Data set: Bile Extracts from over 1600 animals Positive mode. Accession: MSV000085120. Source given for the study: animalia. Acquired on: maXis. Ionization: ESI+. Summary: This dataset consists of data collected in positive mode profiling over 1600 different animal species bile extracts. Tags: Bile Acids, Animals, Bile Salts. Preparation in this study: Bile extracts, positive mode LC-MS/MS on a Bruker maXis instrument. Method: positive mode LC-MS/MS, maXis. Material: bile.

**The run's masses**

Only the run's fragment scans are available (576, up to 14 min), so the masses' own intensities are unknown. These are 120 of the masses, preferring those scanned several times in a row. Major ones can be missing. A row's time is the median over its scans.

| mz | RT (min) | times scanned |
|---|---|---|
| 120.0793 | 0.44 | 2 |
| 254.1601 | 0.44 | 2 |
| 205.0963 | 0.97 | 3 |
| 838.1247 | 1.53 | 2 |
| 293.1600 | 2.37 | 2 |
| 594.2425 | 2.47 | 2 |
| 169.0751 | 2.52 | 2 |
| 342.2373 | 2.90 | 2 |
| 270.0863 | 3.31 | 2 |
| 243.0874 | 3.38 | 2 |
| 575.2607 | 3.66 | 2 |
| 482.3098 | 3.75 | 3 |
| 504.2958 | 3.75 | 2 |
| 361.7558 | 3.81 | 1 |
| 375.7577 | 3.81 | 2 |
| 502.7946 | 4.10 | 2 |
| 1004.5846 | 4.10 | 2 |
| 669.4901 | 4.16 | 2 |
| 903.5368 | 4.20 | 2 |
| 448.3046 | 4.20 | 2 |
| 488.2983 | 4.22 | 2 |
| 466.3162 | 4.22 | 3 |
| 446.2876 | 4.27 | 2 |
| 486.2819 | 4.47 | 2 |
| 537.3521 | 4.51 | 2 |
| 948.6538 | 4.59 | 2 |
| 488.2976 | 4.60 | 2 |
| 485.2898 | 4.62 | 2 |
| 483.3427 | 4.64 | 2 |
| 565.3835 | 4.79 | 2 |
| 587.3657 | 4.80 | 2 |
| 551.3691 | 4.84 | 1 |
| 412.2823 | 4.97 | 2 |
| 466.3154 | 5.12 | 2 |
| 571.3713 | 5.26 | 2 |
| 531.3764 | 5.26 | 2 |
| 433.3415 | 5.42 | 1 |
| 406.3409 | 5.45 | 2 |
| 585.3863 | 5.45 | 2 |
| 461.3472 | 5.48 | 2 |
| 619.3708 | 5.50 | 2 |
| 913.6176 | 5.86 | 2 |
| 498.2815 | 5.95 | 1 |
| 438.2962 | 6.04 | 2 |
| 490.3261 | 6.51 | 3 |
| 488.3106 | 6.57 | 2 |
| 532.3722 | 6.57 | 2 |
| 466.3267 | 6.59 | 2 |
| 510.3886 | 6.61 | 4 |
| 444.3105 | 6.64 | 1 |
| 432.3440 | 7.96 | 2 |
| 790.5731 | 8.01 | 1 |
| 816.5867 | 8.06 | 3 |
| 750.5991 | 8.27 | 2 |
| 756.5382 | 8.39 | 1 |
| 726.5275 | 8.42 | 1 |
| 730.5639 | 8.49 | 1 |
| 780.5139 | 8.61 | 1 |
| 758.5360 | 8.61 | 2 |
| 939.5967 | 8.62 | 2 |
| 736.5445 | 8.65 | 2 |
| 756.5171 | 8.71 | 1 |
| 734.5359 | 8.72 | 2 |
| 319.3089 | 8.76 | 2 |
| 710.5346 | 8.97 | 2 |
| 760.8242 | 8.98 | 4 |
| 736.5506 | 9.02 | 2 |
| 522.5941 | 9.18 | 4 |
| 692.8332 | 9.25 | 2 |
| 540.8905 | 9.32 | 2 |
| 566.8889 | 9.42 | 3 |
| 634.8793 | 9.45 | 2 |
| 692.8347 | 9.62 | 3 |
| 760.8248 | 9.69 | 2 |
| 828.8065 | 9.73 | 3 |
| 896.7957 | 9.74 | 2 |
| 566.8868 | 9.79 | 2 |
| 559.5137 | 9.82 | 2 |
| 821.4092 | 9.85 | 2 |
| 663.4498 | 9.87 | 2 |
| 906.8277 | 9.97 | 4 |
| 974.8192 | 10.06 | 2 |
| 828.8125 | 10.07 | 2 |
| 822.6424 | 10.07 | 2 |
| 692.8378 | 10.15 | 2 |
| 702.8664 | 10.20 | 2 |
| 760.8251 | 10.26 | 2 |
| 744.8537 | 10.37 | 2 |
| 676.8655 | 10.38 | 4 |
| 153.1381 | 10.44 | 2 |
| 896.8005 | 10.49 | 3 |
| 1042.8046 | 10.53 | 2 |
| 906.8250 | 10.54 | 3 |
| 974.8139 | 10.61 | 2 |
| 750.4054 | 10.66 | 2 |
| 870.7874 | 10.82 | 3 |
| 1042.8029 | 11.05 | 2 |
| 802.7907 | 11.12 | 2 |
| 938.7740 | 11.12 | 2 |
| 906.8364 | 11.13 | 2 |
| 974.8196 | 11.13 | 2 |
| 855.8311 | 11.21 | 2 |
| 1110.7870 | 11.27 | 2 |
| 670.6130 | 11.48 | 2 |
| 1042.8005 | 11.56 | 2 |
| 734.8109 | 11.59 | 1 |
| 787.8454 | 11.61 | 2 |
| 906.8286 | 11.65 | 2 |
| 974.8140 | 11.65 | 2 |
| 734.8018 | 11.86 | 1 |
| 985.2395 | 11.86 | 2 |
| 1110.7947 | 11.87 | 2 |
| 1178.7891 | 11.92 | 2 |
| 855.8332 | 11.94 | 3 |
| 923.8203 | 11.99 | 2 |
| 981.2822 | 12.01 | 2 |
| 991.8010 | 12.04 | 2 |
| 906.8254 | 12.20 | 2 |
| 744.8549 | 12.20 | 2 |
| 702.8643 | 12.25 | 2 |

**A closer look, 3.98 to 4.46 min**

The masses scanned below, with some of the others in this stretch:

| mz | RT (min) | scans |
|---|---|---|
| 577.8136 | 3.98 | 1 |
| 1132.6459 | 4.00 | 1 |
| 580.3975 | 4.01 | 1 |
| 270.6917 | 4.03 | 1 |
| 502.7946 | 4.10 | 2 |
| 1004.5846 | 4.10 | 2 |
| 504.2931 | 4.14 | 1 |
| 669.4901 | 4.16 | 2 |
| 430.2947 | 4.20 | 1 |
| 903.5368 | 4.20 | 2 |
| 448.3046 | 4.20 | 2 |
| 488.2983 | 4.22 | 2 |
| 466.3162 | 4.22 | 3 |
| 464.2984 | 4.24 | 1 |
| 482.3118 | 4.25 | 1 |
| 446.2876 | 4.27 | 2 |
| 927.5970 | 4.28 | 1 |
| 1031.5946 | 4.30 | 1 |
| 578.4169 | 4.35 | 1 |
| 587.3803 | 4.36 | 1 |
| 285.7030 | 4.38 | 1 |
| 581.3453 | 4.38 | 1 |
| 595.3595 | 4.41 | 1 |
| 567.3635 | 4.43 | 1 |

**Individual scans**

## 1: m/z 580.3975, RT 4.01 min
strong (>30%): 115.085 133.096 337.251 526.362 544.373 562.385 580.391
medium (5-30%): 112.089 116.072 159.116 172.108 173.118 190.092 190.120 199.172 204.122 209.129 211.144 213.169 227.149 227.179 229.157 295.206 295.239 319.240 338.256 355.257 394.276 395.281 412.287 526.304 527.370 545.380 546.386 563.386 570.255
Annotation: C31H54N3O7+; most likely C31H53N3O7 as [M+H]+. No structure assigned. Class: Steroids and steroid derivatives.
Possible structures for C31H53N3O7 [M+H]+ (probability):
- CC(CCC(=O)NCC(=O)NC(CCCN)C(=O)O)C1CCC2C3C(O)CC4CC(O)CCC4(C)C3CC(O)C12C (in silico), p=0.22
- other, p=0.78
Annotated peaks:
- 115.085 C5H11N2O+
- 133.096 C5H13N2O2+
- 159.116 C12H15+
- 172.108 C7H14N3O2+
- 173.118 C9H17O3+
- 204.122 C9H18NO4+
- 209.129 C11H17N2O2+
- 211.144 C11H19N2O2+
- 227.179 C17H23+
- 229.157 C16H21O+
- 295.206 C21H27O+
- 355.257 C19H35N2O4+
- 394.276 C19H40NO7+
- 395.281 C23H39O5+
- 526.362 C31H48N3O4+ loss of 3 H2O
- 544.373 C31H50N3O5+ loss of 2 H2O
- 562.385 C31H52N3O6+ loss of H2O
- 580.391 C31H54N3O7+ (precursor)

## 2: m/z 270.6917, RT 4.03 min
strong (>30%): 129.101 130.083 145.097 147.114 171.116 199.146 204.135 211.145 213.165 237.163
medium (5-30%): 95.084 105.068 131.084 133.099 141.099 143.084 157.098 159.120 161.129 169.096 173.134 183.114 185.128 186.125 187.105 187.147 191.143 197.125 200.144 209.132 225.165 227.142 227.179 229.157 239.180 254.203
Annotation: No confident match or formula.

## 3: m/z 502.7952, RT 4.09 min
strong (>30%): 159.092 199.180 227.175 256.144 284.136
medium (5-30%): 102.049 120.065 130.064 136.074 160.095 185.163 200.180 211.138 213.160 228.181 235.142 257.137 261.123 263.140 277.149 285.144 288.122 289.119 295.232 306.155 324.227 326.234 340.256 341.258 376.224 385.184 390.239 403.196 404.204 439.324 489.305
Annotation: By mass alone: 120.065 C4H10NO3+.

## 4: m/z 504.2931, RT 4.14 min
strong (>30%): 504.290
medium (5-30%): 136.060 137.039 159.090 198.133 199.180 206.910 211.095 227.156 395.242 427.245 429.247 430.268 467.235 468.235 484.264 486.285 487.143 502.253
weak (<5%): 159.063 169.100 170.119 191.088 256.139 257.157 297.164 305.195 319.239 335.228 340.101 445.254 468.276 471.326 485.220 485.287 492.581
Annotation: Mass differences fit H2O to 486.285.

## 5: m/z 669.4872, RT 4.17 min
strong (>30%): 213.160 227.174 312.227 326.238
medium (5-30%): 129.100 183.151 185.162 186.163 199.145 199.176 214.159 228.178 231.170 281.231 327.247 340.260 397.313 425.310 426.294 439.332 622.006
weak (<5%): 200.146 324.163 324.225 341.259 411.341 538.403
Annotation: C34H65N6O7+; most likely C34H64N6O7 as [M+H]+. No structure assigned. A better scan would help confirm this.
Annotated peaks:
- 199.145 C10H19N2O2+
- 213.160 C11H21N2O2+
- 214.159 C15H20N+
- 227.174 C12H23N2O2+
- 231.170 C11H23N2O3+
- 312.227 C16H30N3O3+
- 324.163 C14H22N5O4+
- 326.238 C12H32N5O5+
- 327.247 C15H31N6O2+
- 341.259 C22H33N2O+
- 439.332 C21H47N2O7+

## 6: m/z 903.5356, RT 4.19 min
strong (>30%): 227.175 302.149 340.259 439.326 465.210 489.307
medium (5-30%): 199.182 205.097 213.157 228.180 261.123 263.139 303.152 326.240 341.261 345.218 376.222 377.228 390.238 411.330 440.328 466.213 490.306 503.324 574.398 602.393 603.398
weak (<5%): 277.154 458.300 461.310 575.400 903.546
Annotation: Tentative composition C48H71N8O9+.
Annotated peaks:
- 205.097 C11H13N2O2+
- 227.175 C12H23N2O2+
- 261.123 C14H17N2O3+
- 277.154 C15H21N2O3+
- 302.149 C16H20N3O3+

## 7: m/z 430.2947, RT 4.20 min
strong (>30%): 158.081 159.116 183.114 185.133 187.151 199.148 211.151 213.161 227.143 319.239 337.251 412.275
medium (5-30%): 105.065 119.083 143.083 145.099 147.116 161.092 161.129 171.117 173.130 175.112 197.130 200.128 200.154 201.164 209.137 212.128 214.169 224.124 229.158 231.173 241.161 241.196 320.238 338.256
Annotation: The ion is C26H40NO4+. Class: Steroids and steroid derivatives.
Annotated peaks:
- 143.083 C11H11+
- 145.099 C11H13+
- 147.116 C11H15+
- 158.081 C7H12NO3+
- 159.116 C12H15+
- 171.117 C13H15+
- 173.130 C13H17+
- 175.112 C12H15O+
- 185.133 C14H17+
- 197.130 C15H17+
- 199.148 C15H19+
- 200.128 C10H18NO3+
- 201.164 C15H21+
- 212.128 C11H18NO3+
- 213.161 C16H21+
- 227.143 C16H19O+
- 229.158 C16H21O+
- 231.173 C16H23O+
- 241.196 C18H25+
- 319.239 C24H31+
- 320.238 C23H30N+
- 337.251 C24H33O+ loss of C2H7NO3

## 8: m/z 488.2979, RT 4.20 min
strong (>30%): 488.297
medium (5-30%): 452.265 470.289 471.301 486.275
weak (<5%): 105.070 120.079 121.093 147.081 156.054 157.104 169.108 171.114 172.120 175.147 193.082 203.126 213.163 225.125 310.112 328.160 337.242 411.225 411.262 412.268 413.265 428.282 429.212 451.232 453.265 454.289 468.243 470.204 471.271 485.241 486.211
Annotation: Tentative composition C26H43NNaO6+. A better scan would help confirm this.
Annotated peaks:
- 105.070 C8H9+
- 147.081 C10H11O+
- 175.147 C13H19+
- 193.082 C9H14NaO3+
- 203.126 C10H19O4+
- 213.163 C16H21+
- 413.265 C24H38NaO4+ loss of C2H5NO2
- 470.289 C26H41NNaO5+ loss of H2O
- 471.271 C26H40NaO6+ loss of NH3
- 488.297 C26H43NNaO6+ (precursor)

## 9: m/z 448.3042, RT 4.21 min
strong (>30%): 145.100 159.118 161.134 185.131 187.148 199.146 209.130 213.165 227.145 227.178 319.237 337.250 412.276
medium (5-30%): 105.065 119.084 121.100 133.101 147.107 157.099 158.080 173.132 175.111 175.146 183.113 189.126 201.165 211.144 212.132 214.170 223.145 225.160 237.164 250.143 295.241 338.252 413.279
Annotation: The ion is C26H42NO5+. Class: Steroids and steroid derivatives. A better scan would help confirm this.
Annotated peaks:
- 119.084 C9H11+
- 121.100 C9H13+
- 133.101 C10H13+
- 145.100 C11H13+
- 157.099 C12H13+
- 158.080 C7H12NO3+
- 173.132 C13H17+
- 175.111 C12H15O+
- 175.146 C13H19+
- 185.131 C14H17+
- 187.148 C14H19+
- 189.126 C13H17O+
- 199.146 C15H19+
- 209.130 C16H17+
- 213.165 C16H21+
- 227.178 C17H23+
- 237.164 C18H21+
- 250.143 C14H20NO3+
- 295.241 C22H31+
- 337.250 C24H33O+

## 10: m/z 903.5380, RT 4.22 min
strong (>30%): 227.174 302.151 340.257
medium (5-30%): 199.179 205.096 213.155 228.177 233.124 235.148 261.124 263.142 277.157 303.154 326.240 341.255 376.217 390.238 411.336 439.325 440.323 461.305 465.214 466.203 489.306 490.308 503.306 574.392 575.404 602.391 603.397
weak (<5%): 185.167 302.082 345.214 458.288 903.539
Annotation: Tentative composition C48H71N8O9+.
Annotated peaks:
- 199.179 C11H23N2O+
- 205.096 C11H13N2O2+
- 227.174 C12H23N2O2+
- 263.142 C19H19O+
- 277.157 C20H21O+
- 376.217 C15H30N5O6+
- 903.539 C48H71N8O9+ (precursor)

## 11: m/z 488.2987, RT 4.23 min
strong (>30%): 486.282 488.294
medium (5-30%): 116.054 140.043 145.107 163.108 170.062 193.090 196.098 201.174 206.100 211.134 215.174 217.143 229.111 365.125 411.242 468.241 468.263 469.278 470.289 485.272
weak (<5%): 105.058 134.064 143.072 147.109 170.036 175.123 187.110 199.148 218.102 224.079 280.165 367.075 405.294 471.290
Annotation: Tentative composition C26H43NNaO6+. A better scan would help confirm this.

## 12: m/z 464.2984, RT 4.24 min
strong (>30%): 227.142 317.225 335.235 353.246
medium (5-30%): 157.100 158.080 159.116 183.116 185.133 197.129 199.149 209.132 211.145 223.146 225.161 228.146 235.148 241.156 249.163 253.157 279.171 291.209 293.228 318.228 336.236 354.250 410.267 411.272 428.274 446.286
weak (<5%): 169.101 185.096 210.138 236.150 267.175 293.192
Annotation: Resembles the [M+H]+ spectrum of glycocholic acid (CC(CCC(=O)NCC(=O)O)C1CCC2C3C(O)CC4CC(O)CCC4(C)C3CC(O)C12C, m/z 466.3163); the precursor differs by -H2. Likely C26H41NO6, observed as [M+H]+. The formula is firmer than the structure.
Annotated peaks:
- 157.100 C12H13+
- 158.080 C7H12NO3+
- 159.116 C12H15+
- 169.101 C13H13+
- 183.116 C14H15+
- 199.149 C15H19+
- 209.132 C16H17+
- 211.145 C16H19+
- 223.146 C17H19+
- 225.161 C17H21+
- 227.142 C16H19O+
- 235.148 C18H19+
- 241.156 C17H21O+
- 253.157 C18H21O+
- 293.192 C14H29O6+
- 317.225 C24H29+
- 335.235 C24H31O+
- 353.246 C24H33O2+
- 410.267 C26H36NO3+ loss of 3 H2O
- 428.274 C26H38NO4+ loss of 2 H2O
- 446.286 C26H40NO5+ loss of H2O

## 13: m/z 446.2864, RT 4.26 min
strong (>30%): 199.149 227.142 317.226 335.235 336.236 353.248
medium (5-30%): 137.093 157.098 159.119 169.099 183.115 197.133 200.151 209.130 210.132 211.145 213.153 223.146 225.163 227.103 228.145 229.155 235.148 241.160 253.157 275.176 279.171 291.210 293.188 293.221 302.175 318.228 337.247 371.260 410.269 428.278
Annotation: Elutes with scan 12, and the two masses fit one molecule, C26H41NO6, as [M+H]+ there and [M+H-H2O]+ here. So this ion is probably C26H40NO5+.
Annotated peaks:
- 169.099 C13H13+
- 183.115 C14H15+
- 197.133 C15H17+
- 209.130 C16H17+
- 211.145 C16H19+
- 223.146 C17H19+
- 225.163 C17H21+
- 227.142 C16H19O+
- 235.148 C18H19+
- 241.160 C17H21O+
- 253.157 C18H21O+
- 302.175 C18H24NO3+
- 317.226 C24H29+
- 335.235 C24H31O+
- 353.248 C24H33O2+ loss of C2H7NO3
- 410.269 C26H36NO3+ loss of 2 H2O
- 428.278 C26H38NO4+ loss of H2O

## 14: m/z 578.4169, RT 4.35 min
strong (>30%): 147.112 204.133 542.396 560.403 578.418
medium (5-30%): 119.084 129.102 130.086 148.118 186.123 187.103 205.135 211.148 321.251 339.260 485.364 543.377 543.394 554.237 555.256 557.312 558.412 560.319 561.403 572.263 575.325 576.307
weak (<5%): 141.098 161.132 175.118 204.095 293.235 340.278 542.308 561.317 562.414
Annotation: C32H56N3O6+; most likely C32H55N3O6 as [M+H]+. No structure assigned.
Possible structures for C32H55N3O6 [M+H]+ (probability):
- CC(CCC(=O)NCC(=O)NC(CCCCN)C(=O)O)C1CCC2C3CCC4CC(O)CCC4(C)C3CC(O)C12C, p=0.20
- CC(CCC(=O)NCC(=O)NC(CCCCN)C(=O)O)C1CCC2C3CC(O)C4CC(O)CCC4(C)C3CCC12C (in silico), p=0.07
- CC(CCC(=O)NCC(=O)NC(CCCCN)C(=O)O)C1CCC2C3C(O)CC4CC(O)CCC4(C)C3CCC12C (in silico), p=0.05
- other, p=0.68
Annotated peaks:
- 119.084 C9H11+
- 129.102 C6H13N2O+
- 130.086 C6H12NO2+
- 147.112 C6H15N2O2+
- 161.132 C12H17+
- 186.123 C8H16N3O2+
- 204.133 C8H18N3O3+
- 211.148 C16H19+
- 321.251 C19H33N2O2+
- 339.260 C19H35N2O3+
- 485.364 C31H49O4+ loss of CH7N3O2
- 542.396 C32H52N3O4+ loss of 2 H2O
- 543.377 C32H51N2O5+ loss of H2O + NH3
- 560.403 C32H54N3O5+ loss of H2O
- 578.418 C32H56N3O6+ (precursor)

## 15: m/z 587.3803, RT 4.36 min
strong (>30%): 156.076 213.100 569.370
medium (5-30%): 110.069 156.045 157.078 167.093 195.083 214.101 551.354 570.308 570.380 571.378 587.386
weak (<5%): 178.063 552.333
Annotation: C32H51N4O6+; most likely C32H50N4O6 as [M+H]+. No structure assigned.
Possible structures for C32H50N4O6 [M+H]+ (probability):
- CC(CCC(=O)NCC(=O)NC(Cc1cnc[nH]1)C(=O)O)C1CCC2C3CC(O)C4CC(O)CCC4(C)C3CCC12C (in silico), p=0.11
- CC(CCC(=O)NCC(=O)NC(Cc1cnc[nH]1)C(=O)O)C1CCC2C3C(O)CC4CC(O)CCC4(C)C3CCC12C (in silico), p=0.08
- other, p=0.81
Annotated peaks:
- 110.069 C5H8N3+
- 156.045 C10H6NO+
- 156.076 C6H10N3O2+
- 167.093 C7H11N4O+
- 178.063 C13H8N+
- 213.100 C13H13N2O+
- 551.354 C32H47N4O4+ loss of 2 H2O
- 569.370 C32H49N4O5+ loss of H2O

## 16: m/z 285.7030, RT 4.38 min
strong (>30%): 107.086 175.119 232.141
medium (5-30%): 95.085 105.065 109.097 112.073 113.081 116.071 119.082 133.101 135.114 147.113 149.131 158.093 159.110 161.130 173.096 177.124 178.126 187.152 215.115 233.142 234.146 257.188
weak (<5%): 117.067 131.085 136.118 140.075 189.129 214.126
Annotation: No confident match or formula.

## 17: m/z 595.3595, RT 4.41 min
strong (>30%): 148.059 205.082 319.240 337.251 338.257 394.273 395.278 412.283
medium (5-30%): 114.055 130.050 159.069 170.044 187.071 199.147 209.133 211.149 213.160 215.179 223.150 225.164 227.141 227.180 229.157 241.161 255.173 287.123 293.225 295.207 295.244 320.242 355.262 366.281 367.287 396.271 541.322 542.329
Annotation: C31H51N2O9+; most likely C31H50N2O9 as [M+H]+. No structure assigned.
Possible structures for C31H50N2O9 [M+H]+ (probability):
- CC(CCC(=O)NCC(=O)NC(CCC(=O)O)C(=O)O)C1CCC2C3C(O)CC4CC(O)CCC4(C)C3CC(O)C12C (in silico), p=0.21
- other, p=0.79
Annotated peaks:
- 114.055 C5H8NO2+
- 130.050 C5H8NO3+
- 148.059 C5H10NO4+
- 170.044 C7H8NO4+
- 187.071 C7H11N2O4+
- 199.147 C15H19+
- 205.082 C7H13N2O5+
- 209.133 C16H17+
- 211.149 C16H19+
- 213.160 C11H21N2O2+
- 215.179 C16H23+
- 225.164 C17H21+
- 227.141 C16H19O+
- 227.180 C17H23+
- 229.157 C16H21O+
- 255.173 C18H23O+
- 287.123 C12H19N2O6+
- 293.225 C22H29+
- 295.207 C21H27O+
- 319.240 C24H31+
- 337.251 C24H33O+
- 355.262 C24H35O2+
- 396.271 C22H38NO5+
- 412.283 C26H38NO3+
- 541.322 C31H45N2O6+ loss of 3 H2O
- 542.329 C28H48NO9+ loss of C3H3N

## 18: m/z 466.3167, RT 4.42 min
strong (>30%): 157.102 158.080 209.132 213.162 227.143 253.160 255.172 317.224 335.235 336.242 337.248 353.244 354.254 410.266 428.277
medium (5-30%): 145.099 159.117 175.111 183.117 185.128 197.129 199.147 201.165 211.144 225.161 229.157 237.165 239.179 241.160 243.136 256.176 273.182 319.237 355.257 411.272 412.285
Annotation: C26H44NO6+; most likely C26H43NO6 as [M+H]+. No structure assigned. A better scan would help confirm this.
Possible structures for C26H43NO6 [M+H]+ (probability):
- glycohyocholic acid, CC(CCC(=O)NCC(=O)O)C1CCC2C3C(O)C(O)C4CC(O)CCC4(C)C3CCC12C, p=0.13
- glycocholic acid, CC(CCC(=O)NCC(=O)O)C1CCC2C3C(O)CC4CC(O)CCC4(C)C3CC(O)C12C, p=0.04
- CC(CCC(=O)O)C1CCC2C3C(O)CC4CC(O)CC(C(=O)CN)C4(C)C3CC(O)C12C, p=0.03
- other, p=0.80
Annotated peaks:
- 145.099 C11H13+
- 158.080 C7H12NO3+
- 159.117 C12H15+
- 175.111 C12H15O+
- 183.117 C14H15+
- 199.147 C15H19+
- 209.132 C16H17+
- 213.162 C16H21+
- 225.161 C17H21+
- 227.143 C16H19O+
- 229.157 C16H21O+
- 239.179 C18H23+
- 243.136 C16H19O2+
- 255.172 C18H23O+
- 273.182 C18H25O2+
- 317.224 C24H29+
- 335.235 C24H31O+
- 353.244 C24H33O2+
- 412.285 C26H38NO3+ loss of 3 H2O

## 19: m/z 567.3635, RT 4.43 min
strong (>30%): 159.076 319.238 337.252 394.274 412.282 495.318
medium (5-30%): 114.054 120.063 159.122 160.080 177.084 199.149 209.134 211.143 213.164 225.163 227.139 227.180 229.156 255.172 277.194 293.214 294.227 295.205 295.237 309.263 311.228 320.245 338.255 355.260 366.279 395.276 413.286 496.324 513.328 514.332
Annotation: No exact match. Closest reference: a known compound, CC(CCC(=O)NCC(=O)NCC(=O)O)C1CCC2C3C(O)CC4CC(O)CCC4(C)C3CC(O)C12C ([M+H]+ 523.3378), shifted by +44.0262 (+C2H4O). Likely C30H50N2O8, observed as [M+H]+. Treat the relationship as a lead only.
Annotated peaks:
- 114.054 C5H8NO2+
- 211.143 C11H19N2O2+
- 213.164 C16H21+
- 225.163 C17H21+
- 227.139 C11H19N2O3+
- 227.180 C17H23+
- 229.156 C16H21O+
- 255.172 C18H23O+
- 294.227 C14H32NO5+
- 295.205 C21H27O+
- 295.237 C17H31N2O2+
- 319.238 C19H31N2O2+
- 513.328 C30H45N2O5+ loss of 3 H2O

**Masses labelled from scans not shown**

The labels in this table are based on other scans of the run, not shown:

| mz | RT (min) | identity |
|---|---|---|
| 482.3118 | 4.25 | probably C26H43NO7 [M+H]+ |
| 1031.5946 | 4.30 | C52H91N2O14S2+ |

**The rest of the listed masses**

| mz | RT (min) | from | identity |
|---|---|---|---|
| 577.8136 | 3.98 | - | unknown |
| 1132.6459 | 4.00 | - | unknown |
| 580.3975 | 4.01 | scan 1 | probably C31H53N3O7 [M+H]+ |
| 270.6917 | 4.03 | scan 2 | unknown |
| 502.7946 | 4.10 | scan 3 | unknown |
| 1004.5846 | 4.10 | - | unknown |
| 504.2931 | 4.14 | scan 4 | unknown |
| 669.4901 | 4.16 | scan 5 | probably C34H64N6O7 [M+H]+ |
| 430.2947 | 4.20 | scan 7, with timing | probably [M+H-2H2O]+ of the molecule that gives 466.3162 (C26H43NO6) |
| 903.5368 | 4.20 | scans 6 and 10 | tentatively C48H71N8O9+ |
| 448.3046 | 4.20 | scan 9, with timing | probably [M+H-H2O]+ of the molecule that gives 466.3162 (C26H43NO6) |
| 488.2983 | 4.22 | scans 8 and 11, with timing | probably [M+Na]+ of the molecule that gives 466.3162 (C26H43NO6) |
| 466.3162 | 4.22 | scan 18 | probably C26H43NO6 [M+H]+ |
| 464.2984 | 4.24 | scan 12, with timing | probably [M+H-H2O]+ of the molecule that gives 482.3118 (C26H43NO7) |
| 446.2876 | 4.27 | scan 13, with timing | probably [M+H-2H2O]+ of the molecule that gives 482.3118 (C26H43NO7) |
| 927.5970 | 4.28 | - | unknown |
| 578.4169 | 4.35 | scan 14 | probably C32H55N3O6 [M+H]+ |
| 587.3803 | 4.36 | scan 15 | probably C32H50N4O6 [M+H]+ |
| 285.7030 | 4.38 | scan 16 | unknown |
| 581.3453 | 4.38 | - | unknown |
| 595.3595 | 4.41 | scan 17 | probably C31H50N2O9 [M+H]+ |
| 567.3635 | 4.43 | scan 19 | probably C30H50N2O8 [M+H]+ |

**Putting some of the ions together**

- At 4.22 min, 4 masses probably come from one molecule, C26H43NO6: 466.3162 [M+H]+, 488.2983 [M+Na]+, 448.3046 [M+H-H2O]+ and 430.2947 [M+H-2H2O]+.
- At 4.25 min, 3 masses probably come from one molecule, C26H43NO7: 482.3118 [M+H]+, 464.2984 [M+H-H2O]+ and 446.2876 [M+H-2H2O]+.